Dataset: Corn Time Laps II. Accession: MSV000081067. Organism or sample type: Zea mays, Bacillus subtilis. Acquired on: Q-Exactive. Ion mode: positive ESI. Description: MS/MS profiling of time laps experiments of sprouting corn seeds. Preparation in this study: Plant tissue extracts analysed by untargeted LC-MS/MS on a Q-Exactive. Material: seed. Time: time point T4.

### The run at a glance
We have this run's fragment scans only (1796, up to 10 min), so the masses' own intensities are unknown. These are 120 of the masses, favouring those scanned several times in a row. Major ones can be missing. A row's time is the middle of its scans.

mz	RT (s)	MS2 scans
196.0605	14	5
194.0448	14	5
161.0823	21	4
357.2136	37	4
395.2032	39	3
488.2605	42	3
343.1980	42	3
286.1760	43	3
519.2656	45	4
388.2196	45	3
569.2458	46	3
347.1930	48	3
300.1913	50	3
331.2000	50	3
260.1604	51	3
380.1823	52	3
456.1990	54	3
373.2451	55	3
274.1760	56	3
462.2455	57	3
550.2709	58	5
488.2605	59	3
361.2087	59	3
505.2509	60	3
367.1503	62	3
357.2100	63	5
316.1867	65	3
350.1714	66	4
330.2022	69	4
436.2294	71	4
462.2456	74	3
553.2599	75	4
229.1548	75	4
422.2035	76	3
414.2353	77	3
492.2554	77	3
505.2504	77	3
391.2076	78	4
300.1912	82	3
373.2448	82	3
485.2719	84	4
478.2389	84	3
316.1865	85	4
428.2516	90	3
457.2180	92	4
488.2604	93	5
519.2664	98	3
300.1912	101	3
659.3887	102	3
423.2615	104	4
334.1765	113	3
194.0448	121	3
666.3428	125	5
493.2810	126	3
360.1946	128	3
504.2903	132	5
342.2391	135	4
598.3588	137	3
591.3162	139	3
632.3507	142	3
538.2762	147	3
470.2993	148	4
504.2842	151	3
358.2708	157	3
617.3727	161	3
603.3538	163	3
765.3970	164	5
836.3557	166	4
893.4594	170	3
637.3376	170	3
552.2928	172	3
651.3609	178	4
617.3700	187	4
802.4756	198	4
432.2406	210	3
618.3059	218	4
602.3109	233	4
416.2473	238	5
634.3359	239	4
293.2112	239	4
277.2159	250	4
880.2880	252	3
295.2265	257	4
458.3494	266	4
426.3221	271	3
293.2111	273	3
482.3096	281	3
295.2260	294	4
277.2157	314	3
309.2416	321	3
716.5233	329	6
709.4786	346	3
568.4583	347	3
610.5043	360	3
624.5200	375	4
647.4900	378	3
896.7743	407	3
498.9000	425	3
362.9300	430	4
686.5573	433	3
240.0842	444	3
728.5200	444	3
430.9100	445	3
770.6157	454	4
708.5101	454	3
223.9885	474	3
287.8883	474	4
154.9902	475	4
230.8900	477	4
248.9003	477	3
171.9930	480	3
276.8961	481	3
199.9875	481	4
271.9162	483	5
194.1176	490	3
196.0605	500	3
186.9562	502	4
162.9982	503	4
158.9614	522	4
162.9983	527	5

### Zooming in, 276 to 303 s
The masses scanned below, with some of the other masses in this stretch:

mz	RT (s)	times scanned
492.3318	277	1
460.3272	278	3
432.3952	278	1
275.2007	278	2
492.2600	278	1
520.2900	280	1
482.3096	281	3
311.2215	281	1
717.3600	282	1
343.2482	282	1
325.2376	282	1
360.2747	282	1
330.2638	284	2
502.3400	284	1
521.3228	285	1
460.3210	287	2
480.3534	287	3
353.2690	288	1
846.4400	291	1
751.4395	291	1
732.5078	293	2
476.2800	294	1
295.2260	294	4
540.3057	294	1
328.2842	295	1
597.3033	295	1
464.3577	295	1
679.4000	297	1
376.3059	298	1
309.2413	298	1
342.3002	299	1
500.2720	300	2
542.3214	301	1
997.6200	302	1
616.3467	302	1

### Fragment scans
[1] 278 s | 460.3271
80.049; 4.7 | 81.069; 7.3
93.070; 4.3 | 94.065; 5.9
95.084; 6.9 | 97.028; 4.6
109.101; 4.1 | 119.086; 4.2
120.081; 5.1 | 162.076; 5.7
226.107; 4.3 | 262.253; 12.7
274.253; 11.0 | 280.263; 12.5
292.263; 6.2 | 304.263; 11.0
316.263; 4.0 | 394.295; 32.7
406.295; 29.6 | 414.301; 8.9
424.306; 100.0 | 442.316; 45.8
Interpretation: C24H46NO7+; most likely C24H45NO7 as [M+H]+. No structure assigned.
Assigned peaks:
- 80.049: C5H6N+
- 81.069: C6H9+
- 93.070: C7H9+
- 94.065: C6H8N+
- 97.028: C5H5O2+
- 109.101: C8H13+
- 119.086: C9H11+
- 120.081: C8H10N+
- 162.076: C6H12NO4+
- 226.107: C11H16NO4+
- 262.253: C18H32N+
- 280.263: C18H34NO+
- 292.263: C19H34NO+
- 316.263: C21H34NO+
- 394.295: C23H40NO4+
- 406.295: C24H40NO4+ (loss of 3 H2O)
- 424.306: C24H42NO5+ (loss of 2 H2O)
- 442.316: C24H44NO6+ (loss of H2O)

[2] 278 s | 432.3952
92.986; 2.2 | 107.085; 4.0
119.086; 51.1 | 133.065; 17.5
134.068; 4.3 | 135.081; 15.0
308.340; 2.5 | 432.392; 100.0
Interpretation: By mass alone: 135.081 C9H11O+, 119.086 C9H11+, 107.085 C8H11+.

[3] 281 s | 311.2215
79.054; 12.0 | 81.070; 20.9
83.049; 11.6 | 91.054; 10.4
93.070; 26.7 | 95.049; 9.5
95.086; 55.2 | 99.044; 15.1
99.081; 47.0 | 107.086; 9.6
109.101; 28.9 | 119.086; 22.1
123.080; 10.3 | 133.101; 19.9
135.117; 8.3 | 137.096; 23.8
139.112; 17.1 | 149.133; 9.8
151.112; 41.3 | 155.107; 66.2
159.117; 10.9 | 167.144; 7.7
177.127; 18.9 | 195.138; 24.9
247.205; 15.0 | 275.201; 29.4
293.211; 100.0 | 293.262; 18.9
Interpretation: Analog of FA 18:2;O; mass difference +13.9793, +O -H2. So [M+H]+ of C18H30O4. Treat the relationship as a lead only.
Assigned peaks:
- 79.054: C6H7+
- 81.070: C6H9+
- 93.070: C7H9+
- 95.049: C6H7O+
- 95.086: C7H11+
- 99.081: C6H11O+
- 107.086: C8H11+
- 109.101: C8H13+
- 119.086: C9H11+
- 123.080: C8H11O+
- 133.101: C10H13+
- 135.117: C10H15+
- 137.096: C9H13O+
- 139.112: C9H15O+
- 149.133: C11H17+
- 151.112: C10H15O+
- 159.117: C12H15+
- 167.144: C11H19O+
- 177.127: C12H17O+
- 195.138: C12H19O2+
- 247.205: C17H27O+ (loss of CH2O2 + H2O)
- 275.201: C18H27O2+ (loss of 2 H2O)
- 293.211: C18H29O3+ (loss of H2O)

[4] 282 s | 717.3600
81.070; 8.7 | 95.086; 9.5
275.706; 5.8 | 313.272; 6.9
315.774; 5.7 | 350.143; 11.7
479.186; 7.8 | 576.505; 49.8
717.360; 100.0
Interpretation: By mass alone: 95.086 C7H11+, 81.070 C6H9+.

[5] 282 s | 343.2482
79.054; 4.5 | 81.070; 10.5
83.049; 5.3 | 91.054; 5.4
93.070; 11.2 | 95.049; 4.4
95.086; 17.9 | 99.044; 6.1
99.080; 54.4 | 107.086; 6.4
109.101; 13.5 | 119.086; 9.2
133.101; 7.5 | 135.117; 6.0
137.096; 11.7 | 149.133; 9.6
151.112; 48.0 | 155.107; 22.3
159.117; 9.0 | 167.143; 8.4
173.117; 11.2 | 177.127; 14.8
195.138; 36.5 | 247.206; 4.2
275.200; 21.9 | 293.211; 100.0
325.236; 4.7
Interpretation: A weak lead: FA 18:2;O3 methyl ester, C19H34O5, [M+H]+.
Assigned peaks:
- 79.054: C6H7+
- 81.070: C6H9+
- 83.049: C5H7O+
- 91.054: C7H7+
- 93.070: C7H9+
- 95.049: C6H7O+
- 95.086: C7H11+
- 99.044: C5H7O2+
- 99.080: C6H11O+
- 107.086: C8H11+
- 109.101: C8H13+
- 119.086: C9H11+
- 133.101: C10H13+
- 135.117: C10H15+
- 137.096: C9H13O+
- 149.133: C11H17+
- 151.112: C10H15O+
- 155.107: C9H15O2+
- 159.117: C12H15+
- 167.143: C11H19O+
- 173.117: C9H17O3+
- 177.127: C12H17O+
- 195.138: C12H19O2+
- 247.206: C17H27O+
- 275.200: C18H27O2+
- 293.211: C18H29O3+
- 325.236: C19H33O4+ (loss of H2O)

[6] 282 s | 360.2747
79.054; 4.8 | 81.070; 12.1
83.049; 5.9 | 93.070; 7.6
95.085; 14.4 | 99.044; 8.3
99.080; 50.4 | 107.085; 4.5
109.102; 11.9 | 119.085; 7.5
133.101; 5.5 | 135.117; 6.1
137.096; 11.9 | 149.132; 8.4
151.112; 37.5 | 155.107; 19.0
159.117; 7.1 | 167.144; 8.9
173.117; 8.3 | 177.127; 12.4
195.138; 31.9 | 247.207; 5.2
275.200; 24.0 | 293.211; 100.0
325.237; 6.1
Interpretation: Appears at about the same time as scan 5, and the two masses fit one molecule, C19H34O5, as [M+H]+ there and [M+NH4]+ here. That would make the ion C19H38NO5+.
Assigned peaks:
- 79.054: C6H7+
- 81.070: C6H9+
- 83.049: C5H7O+
- 93.070: C7H9+
- 95.085: C7H11+
- 99.044: C5H7O2+
- 99.080: C6H11O+
- 107.085: C8H11+
- 109.102: C8H13+
- 119.085: C9H11+
- 133.101: C10H13+
- 135.117: C10H15+
- 137.096: C9H13O+
- 149.132: C11H17+
- 151.112: C10H15O+
- 155.107: C9H15O2+
- 159.117: C12H15+
- 167.144: C11H19O+
- 173.117: C9H17O3+
- 177.127: C12H17O+
- 195.138: C12H19O2+
- 247.207: C17H27O+
- 275.200: C18H27O2+
- 293.211: C18H29O3+
- 325.237: C19H33O4+ (loss of H2O + NH3)

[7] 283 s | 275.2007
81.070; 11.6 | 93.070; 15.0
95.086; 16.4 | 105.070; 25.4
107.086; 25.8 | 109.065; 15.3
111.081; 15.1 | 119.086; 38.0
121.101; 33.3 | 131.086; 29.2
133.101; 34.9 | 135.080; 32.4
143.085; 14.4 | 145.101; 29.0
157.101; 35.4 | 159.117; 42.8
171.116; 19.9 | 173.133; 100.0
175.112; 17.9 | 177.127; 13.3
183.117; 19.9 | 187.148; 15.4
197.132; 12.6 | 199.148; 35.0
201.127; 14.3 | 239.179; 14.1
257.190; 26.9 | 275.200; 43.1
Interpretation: Appears at about the same time as scan 3, and the two masses fit one molecule, C18H30O4, as [M+H]+ there and [M+H-2H2O]+ here. The ion is then C18H27O2+.
Assigned peaks:
- 81.070: C6H9+
- 93.070: C7H9+
- 95.086: C7H11+
- 105.070: C8H9+
- 107.086: C8H11+
- 109.065: C7H9O+
- 111.081: C7H11O+
- 119.086: C9H11+
- 121.101: C9H13+
- 131.086: C10H11+
- 133.101: C10H13+
- 135.080: C9H11O+
- 143.085: C11H11+
- 145.101: C11H13+
- 157.101: C12H13+
- 159.117: C12H15+
- 171.116: C13H15+
- 173.133: C13H17+
- 175.112: C12H15O+
- 177.127: C12H17O+ (loss of C6H10O)
- 187.148: C14H19+ (loss of C4H8O2)
- 197.132: C15H17+
- 199.148: C15H19+ (loss of C3H8O2)
- 201.127: C14H17O+ (loss of C4H10O)
- 239.179: C18H23+ (loss of 2 H2O)
- 257.190: C18H25O+ (loss of H2O)
- 275.200: precursor

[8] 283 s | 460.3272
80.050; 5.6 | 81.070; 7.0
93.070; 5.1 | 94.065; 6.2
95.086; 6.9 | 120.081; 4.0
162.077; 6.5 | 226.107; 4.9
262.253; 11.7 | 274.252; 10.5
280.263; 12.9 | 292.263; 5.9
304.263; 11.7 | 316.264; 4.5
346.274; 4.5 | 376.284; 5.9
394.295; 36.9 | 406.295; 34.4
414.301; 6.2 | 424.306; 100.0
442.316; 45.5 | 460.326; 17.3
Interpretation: C24H46NO7+; most likely C24H45NO7 as [M+H]+. No structure assigned.
Assigned peaks:
- 80.050: C5H6N+
- 81.070: C6H9+
- 93.070: C7H9+
- 94.065: C6H8N+
- 95.086: C7H11+
- 120.081: C8H10N+
- 162.077: C6H12NO4+
- 226.107: C11H16NO4+
- 262.253: C18H32N+
- 280.263: C18H34NO+
- 292.263: C19H34NO+
- 316.264: C21H34NO+
- 346.274: C22H36NO2+
- 376.284: C23H38NO3+
- 394.295: C23H40NO4+
- 406.295: C24H40NO4+ (loss of 3 H2O)
- 424.306: C24H42NO5+ (loss of 2 H2O)
- 442.316: C24H44NO6+ (loss of H2O)
- 460.326: precursor

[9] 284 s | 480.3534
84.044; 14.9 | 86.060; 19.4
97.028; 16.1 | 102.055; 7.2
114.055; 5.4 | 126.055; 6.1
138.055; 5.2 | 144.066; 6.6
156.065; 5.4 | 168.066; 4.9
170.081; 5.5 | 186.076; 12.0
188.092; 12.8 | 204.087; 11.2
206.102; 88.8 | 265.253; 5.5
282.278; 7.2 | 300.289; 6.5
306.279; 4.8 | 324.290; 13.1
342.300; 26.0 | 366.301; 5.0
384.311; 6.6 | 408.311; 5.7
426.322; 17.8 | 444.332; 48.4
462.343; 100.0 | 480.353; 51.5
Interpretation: C24H50NO8+; most likely C24H49NO8 as [M+H]+. No structure assigned.
Assigned peaks:
- 84.044: C4H6NO+
- 86.060: C4H8NO+
- 97.028: C5H5O2+
- 102.055: C4H8NO2+
- 114.055: C5H8NO2+
- 126.055: C6H8NO2+
- 138.055: C7H8NO2+
- 144.066: C6H10NO3+
- 156.065: C7H10NO3+
- 168.066: C8H10NO3+
- 170.081: C8H12NO3+
- 186.076: C8H12NO4+
- 188.092: C8H14NO4+
- 204.087: C8H14NO5+
- 206.102: C8H16NO5+
- 282.278: C18H36NO+
- 300.289: C18H38NO2+
- 342.300: C20H40NO3+
- 366.301: C22H40NO3+
- 384.311: C22H42NO4+
- 408.311: C24H42NO4+
- 426.322: C24H44NO5+ (loss of 3 H2O)
- 444.332: C24H46NO6+ (loss of 2 H2O)
- 462.343: C24H48NO7+ (loss of H2O)
- 480.353: precursor

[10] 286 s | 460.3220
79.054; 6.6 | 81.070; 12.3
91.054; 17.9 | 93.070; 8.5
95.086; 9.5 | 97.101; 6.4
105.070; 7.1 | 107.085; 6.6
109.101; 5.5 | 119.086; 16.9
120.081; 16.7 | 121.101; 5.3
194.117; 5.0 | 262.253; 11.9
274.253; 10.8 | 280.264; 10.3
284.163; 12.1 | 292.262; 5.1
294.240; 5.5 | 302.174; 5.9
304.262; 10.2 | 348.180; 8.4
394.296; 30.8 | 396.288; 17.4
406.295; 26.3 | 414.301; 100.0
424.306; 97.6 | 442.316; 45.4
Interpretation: By mass alone: 121.101 C9H13+, 120.081 C8H10N+, 119.086 C9H11+, 109.101 C8H13+, 107.085 C8H11+, 105.070 C8H9+, 97.101 C7H13+, 95.086 C7H11+, 93.070 C7H9+, 91.054 C7H7+, 81.070 C6H9+, 79.054 C6H7+. Often a marker: 120.081 (phenylalanine immonium), 91.054 (benzyl or tropylium); isomers are possible.

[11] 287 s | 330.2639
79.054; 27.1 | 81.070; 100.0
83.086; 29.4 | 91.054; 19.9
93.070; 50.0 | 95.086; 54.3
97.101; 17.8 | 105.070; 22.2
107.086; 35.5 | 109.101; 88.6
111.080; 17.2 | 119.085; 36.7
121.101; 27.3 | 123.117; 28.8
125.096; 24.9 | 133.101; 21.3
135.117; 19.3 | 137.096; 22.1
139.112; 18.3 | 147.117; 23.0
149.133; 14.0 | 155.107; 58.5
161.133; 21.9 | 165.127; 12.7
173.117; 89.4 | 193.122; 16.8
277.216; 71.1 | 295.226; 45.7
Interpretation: C18H36NO4+; most likely C18H32O4 as [M+NH4]+. No structure assigned.
Assigned peaks:
- 79.054: C6H7+
- 81.070: C6H9+
- 83.086: C6H11+
- 91.054: C7H7+
- 93.070: C7H9+
- 95.086: C7H11+
- 97.101: C7H13+
- 105.070: C8H9+
- 107.086: C8H11+
- 109.101: C8H13+
- 111.080: C7H11O+
- 119.085: C9H11+
- 121.101: C9H13+
- 123.117: C9H15+
- 125.096: C8H13O+
- 133.101: C10H13+
- 135.117: C10H15+
- 137.096: C9H13O+
- 139.112: C9H15O+
- 147.117: C11H15+
- 149.133: C11H17+
- 155.107: C9H15O2+
- 161.133: C12H17+
- 165.127: C11H17O+
- 173.117: C9H17O3+
- 277.216: C18H29O2+ (loss of 2 H2O + NH3)
- 295.226: C18H31O3+ (loss of H2O + NH3)

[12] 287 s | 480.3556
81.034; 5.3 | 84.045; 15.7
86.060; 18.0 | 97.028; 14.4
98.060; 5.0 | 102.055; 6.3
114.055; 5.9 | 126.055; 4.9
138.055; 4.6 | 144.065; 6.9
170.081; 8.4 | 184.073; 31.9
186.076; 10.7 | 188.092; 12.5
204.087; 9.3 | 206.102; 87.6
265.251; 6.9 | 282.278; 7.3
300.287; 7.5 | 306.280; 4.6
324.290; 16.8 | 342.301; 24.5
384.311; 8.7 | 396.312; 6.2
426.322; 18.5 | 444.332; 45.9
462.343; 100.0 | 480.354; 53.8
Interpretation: Losses from the precursor: 3 H2O to 426.322. Candidate ion formulas, none certain: C24H50NO8+ 0.58. If right, neutral C24H49NO8, [M+H]+. Assuming C24H50NO8+: fragments: 462.343 C24H48NO7+, 444.332 C24H46NO6+, 426.322 C24H44NO5+, 396.312 C23H42NO4+, 384.311 C22H42NO4+, 342.301 C20H40NO3+, 282.278 C18H36NO+, 206.102 C8H16NO5+, 204.087 C8H14NO5+, 188.092 C8H14NO4+, 186.076 C8H12NO4+, 170.081 C8H12NO3+, 144.065 C6H10NO3+, 138.055 C7H8NO2+, 126.055 C6H8NO2+, 114.055 C5H8NO2+, 102.055 C4H8NO2+, 98.060 C5H8NO+, 97.028 C5H5O2+, 86.060 C4H8NO+, 84.045 C4H6NO+, 81.034 C5H5O+.

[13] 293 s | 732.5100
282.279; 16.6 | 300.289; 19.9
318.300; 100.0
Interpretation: Candidate ion formulas, none certain: C35H74NO14+ 0.37.

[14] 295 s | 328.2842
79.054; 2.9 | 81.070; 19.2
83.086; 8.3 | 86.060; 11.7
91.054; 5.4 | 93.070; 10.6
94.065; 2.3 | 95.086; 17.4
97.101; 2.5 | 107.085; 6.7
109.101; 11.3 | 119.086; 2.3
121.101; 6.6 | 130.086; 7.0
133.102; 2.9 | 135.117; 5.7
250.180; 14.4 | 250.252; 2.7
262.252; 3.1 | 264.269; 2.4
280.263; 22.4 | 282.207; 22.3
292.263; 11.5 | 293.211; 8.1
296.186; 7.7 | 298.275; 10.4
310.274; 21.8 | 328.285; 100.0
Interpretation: The ion is C19H38NO3+.
Assigned peaks:
- 79.054: C6H7+
- 81.070: C6H9+
- 83.086: C6H11+
- 86.060: C4H8NO+
- 91.054: C7H7+
- 93.070: C7H9+
- 94.065: C6H8N+
- 95.086: C7H11+
- 97.101: C7H13+
- 107.085: C8H11+
- 109.101: C8H13+
- 119.086: C9H11+
- 121.101: C9H13+
- 130.086: C6H12NO2+
- 133.102: C10H13+
- 135.117: C10H15+
- 250.252: C17H32N+ (loss of C2H6O3)
- 262.252: C18H32N+
- 264.269: C18H34N+ (loss of CH2O2 + H2O)
- 280.263: C18H34NO+ (loss of CH4O2)
- 292.263: C19H34NO+ (loss of 2 H2O)
- 298.275: C18H36NO2+ (loss of CH2O)
- 310.274: C19H36NO2+ (loss of H2O)
- 328.285: precursor

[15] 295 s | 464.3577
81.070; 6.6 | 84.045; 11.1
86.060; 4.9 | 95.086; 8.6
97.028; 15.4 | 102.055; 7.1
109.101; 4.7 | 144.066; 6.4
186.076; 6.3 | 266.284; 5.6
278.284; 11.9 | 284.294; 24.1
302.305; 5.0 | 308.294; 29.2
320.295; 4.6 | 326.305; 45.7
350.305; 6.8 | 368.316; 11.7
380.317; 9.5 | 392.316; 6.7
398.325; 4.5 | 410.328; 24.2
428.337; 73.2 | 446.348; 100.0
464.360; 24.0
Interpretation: C24H50NO7+; most likely C24H49NO7 as [M+H]+. No structure assigned.
Assigned peaks:
- 81.070: C6H9+
- 84.045: C4H6NO+
- 86.060: C4H8NO+
- 95.086: C7H11+
- 97.028: C5H5O2+
- 102.055: C4H8NO2+
- 109.101: C8H13+
- 144.066: C6H10NO3+
- 186.076: C8H12NO4+
- 266.284: C18H36N+
- 284.294: C18H38NO+
- 302.305: C18H40NO2+
- 320.295: C21H38NO+
- 326.305: C20H40NO2+
- 350.305: C22H40NO2+
- 368.316: C22H42NO3+
- 380.317: C23H42NO3+
- 392.316: C24H42NO3+
- 398.325: C23H44NO4+
- 410.328: C24H44NO4+ (loss of 3 H2O)
- 428.337: C24H46NO5+ (loss of 2 H2O)
- 446.348: C24H48NO6+ (loss of H2O)
- 464.360: precursor

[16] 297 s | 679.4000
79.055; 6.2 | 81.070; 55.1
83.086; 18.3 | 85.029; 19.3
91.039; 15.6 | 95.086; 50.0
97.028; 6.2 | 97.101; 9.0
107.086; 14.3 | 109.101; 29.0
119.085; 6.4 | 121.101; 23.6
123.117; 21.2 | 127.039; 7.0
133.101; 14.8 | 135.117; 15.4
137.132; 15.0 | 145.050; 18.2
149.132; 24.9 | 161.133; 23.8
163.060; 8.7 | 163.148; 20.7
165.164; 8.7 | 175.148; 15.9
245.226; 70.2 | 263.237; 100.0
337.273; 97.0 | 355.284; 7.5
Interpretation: By mass alone: 165.164 C12H21+, 163.148 C12H19+, 161.133 C12H17+, 149.132 C11H17+, 137.132 C10H17+, 135.117 C10H15+, 133.101 C10H13+, 127.039 C6H7O3+, 123.117 C9H15+, 121.101 C9H13+, 119.085 C9H11+, 109.101 C8H13+, 107.086 C8H11+, 97.101 C7H13+, 95.086 C7H11+, 91.039 C3H7O3+, 85.029 C4H5O2+, 83.086 C6H11+, 81.070 C6H9+, 79.055 C6H7+. Candidate ion formulas, none certain: C44H55O6+ 0.33.

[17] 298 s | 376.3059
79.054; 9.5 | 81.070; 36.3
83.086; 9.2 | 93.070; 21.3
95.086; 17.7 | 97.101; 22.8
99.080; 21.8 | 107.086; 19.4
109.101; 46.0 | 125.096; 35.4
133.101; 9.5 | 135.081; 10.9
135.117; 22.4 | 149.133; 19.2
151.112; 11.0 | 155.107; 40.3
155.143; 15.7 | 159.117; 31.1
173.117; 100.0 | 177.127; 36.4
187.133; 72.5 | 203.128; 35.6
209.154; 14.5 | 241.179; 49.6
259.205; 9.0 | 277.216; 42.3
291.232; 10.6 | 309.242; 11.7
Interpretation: C20H42NO5+; most likely C20H38O5 as [M+NH4]+. No structure assigned. Class: Fatty Acyls.
Assigned peaks:
- 79.054: C6H7+
- 81.070: C6H9+
- 83.086: C6H11+
- 93.070: C7H9+
- 95.086: C7H11+
- 97.101: C7H13+
- 99.080: C6H11O+
- 107.086: C8H11+
- 109.101: C8H13+
- 125.096: C8H13O+
- 133.101: C10H13+
- 135.081: C9H11O+
- 135.117: C10H15+
- 149.133: C11H17+
- 151.112: C10H15O+
- 155.107: C9H15O2+
- 155.143: C10H19O+
- 159.117: C12H15+
- 173.117: C9H17O3+
- 177.127: C12H17O+
- 187.133: C10H19O3+
- 203.128: C10H19O4+
- 259.205: C18H27O+
- 277.216: C18H29O2+
- 291.232: C19H31O2+
- 309.242: C19H33O3+

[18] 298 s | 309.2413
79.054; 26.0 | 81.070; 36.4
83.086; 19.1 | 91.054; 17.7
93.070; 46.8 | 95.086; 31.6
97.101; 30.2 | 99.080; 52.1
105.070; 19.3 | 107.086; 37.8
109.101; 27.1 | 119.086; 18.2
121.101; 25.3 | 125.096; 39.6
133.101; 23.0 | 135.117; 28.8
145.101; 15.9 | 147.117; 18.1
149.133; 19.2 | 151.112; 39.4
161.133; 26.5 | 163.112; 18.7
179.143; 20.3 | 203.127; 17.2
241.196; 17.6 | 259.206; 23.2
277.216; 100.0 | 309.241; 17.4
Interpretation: The ion is C19H33O3+.
Assigned peaks:
- 79.054: C6H7+
- 81.070: C6H9+
- 83.086: C6H11+
- 91.054: C7H7+
- 93.070: C7H9+
- 95.086: C7H11+
- 97.101: C7H13+
- 99.080: C6H11O+
- 105.070: C8H9+
- 107.086: C8H11+
- 109.101: C8H13+
- 119.086: C9H11+
- 121.101: C9H13+
- 125.096: C8H13O+
- 133.101: C10H13+
- 135.117: C10H15+
- 145.101: C11H13+
- 147.117: C11H15+
- 149.133: C11H17+
- 151.112: C10H15O+
- 161.133: C12H17+
- 163.112: C11H15O+
- 179.143: C12H19O+
- 241.196: C18H25+
- 259.206: C18H27O+
- 277.216: C18H29O2+ (loss of CH4O)
- 309.241: precursor

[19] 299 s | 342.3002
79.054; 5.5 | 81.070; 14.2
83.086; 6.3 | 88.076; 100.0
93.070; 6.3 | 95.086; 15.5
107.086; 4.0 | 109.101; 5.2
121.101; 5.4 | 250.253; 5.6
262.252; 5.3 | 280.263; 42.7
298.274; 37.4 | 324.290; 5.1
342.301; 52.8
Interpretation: The ion is C20H40NO3+.
Assigned peaks:
- 79.054: C6H7+
- 81.070: C6H9+
- 83.086: C6H11+
- 88.076: C4H10NO+
- 93.070: C7H9+
- 95.086: C7H11+
- 107.086: C8H11+
- 109.101: C8H13+
- 121.101: C9H13+
- 250.253: C17H32N+ (loss of C3H8O3)
- 262.252: C18H32N+
- 280.263: C18H34NO+ (loss of C2H6O2)
- 298.274: C18H36NO2+ (loss of C2H4O)
- 324.290: C20H38NO2+ (loss of H2O)
- 342.301: precursor

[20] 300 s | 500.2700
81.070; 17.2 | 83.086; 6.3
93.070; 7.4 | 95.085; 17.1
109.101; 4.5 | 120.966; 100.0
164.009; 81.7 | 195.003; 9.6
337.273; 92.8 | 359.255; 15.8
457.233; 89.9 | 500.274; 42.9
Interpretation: Ion formula probably C21H42NO12+. This spectrum alone may not be enough to confirm it. Some main peaks are unassigned, so the spectrum may be mixed.

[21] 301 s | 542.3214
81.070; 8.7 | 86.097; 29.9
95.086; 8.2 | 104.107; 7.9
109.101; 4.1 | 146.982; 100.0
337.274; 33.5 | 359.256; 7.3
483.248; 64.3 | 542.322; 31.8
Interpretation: C26H50NNaO7P+; most likely C26H50NO7P as [M+Na]+. No structure assigned. Class: Glycerophospholipids.
Assigned peaks:
- 81.070: C6H9+
- 86.097: C5H12N+
- 95.086: C7H11+
- 104.107: C5H14NO+
- 109.101: C8H13+
- 146.982: C2H5NaO4P+
- 337.274: C21H37O3+
- 359.256: C21H36NaO3+
- 483.248: C23H41NaO7P+ (loss of C3H9N)
- 542.322: precursor

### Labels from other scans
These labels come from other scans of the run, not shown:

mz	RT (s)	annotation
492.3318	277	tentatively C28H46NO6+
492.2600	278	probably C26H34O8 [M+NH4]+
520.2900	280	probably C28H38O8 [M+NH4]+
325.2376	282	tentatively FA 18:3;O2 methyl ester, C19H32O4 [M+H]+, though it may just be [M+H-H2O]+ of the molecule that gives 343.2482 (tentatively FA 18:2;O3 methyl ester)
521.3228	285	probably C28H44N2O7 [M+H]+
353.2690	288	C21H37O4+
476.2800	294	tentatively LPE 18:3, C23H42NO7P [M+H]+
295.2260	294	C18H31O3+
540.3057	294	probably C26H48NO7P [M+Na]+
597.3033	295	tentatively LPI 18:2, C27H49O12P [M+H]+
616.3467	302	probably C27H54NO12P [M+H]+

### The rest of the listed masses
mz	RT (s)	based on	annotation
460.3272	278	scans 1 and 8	probably C24H45NO7 [M+H]+
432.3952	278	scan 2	not assigned
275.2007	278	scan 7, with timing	probably [M+H-2H2O]+ of the molecule that gives 311.2215 (C18H30O4)
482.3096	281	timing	probably [M+Na]+ of the molecule that gives 460.3272 (C24H45NO7)
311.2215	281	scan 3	probably C18H30O4 [M+H]+
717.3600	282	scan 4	not assigned
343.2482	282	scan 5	tentatively FA 18:2;O3 methyl ester, C19H34O5 [M+H]+
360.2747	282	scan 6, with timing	probably [M+NH4]+ of the molecule that gives 343.2482 (tentatively FA 18:2;O3 methyl ester)
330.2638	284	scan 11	probably C18H32O4 [M+NH4]+
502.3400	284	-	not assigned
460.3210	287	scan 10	not assigned
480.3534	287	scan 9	probably C24H49NO8 [M+H]+
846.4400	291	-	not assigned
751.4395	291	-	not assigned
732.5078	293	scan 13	not assigned
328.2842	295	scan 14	C19H38NO3+
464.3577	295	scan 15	probably C24H49NO7 [M+H]+
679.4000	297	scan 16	not assigned
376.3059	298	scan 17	probably C20H38O5 [M+NH4]+
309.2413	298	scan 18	C19H33O3+
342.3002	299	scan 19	C20H40NO3+
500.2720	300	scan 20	tentatively C21H42NO12+ (the spectrum may be mixed)
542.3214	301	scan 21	probably C26H50NO7P [M+Na]+
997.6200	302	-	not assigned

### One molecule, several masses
- At 278 s, 2 masses probably come from one molecule, C24H45NO7: 460.3272 [M+H]+ and 482.3096 [M+Na]+.
- At 281 s, 2 masses probably come from one molecule, C18H30O4: 311.2215 [M+H]+ and 275.2007 [M+H-2H2O]+.
- At 282 s, 2 masses probably come from one molecule, tentatively FA 18:2;O3 methyl ester (C19H34O5): 343.2482 [M+H]+ and 360.2747 [M+NH4]+.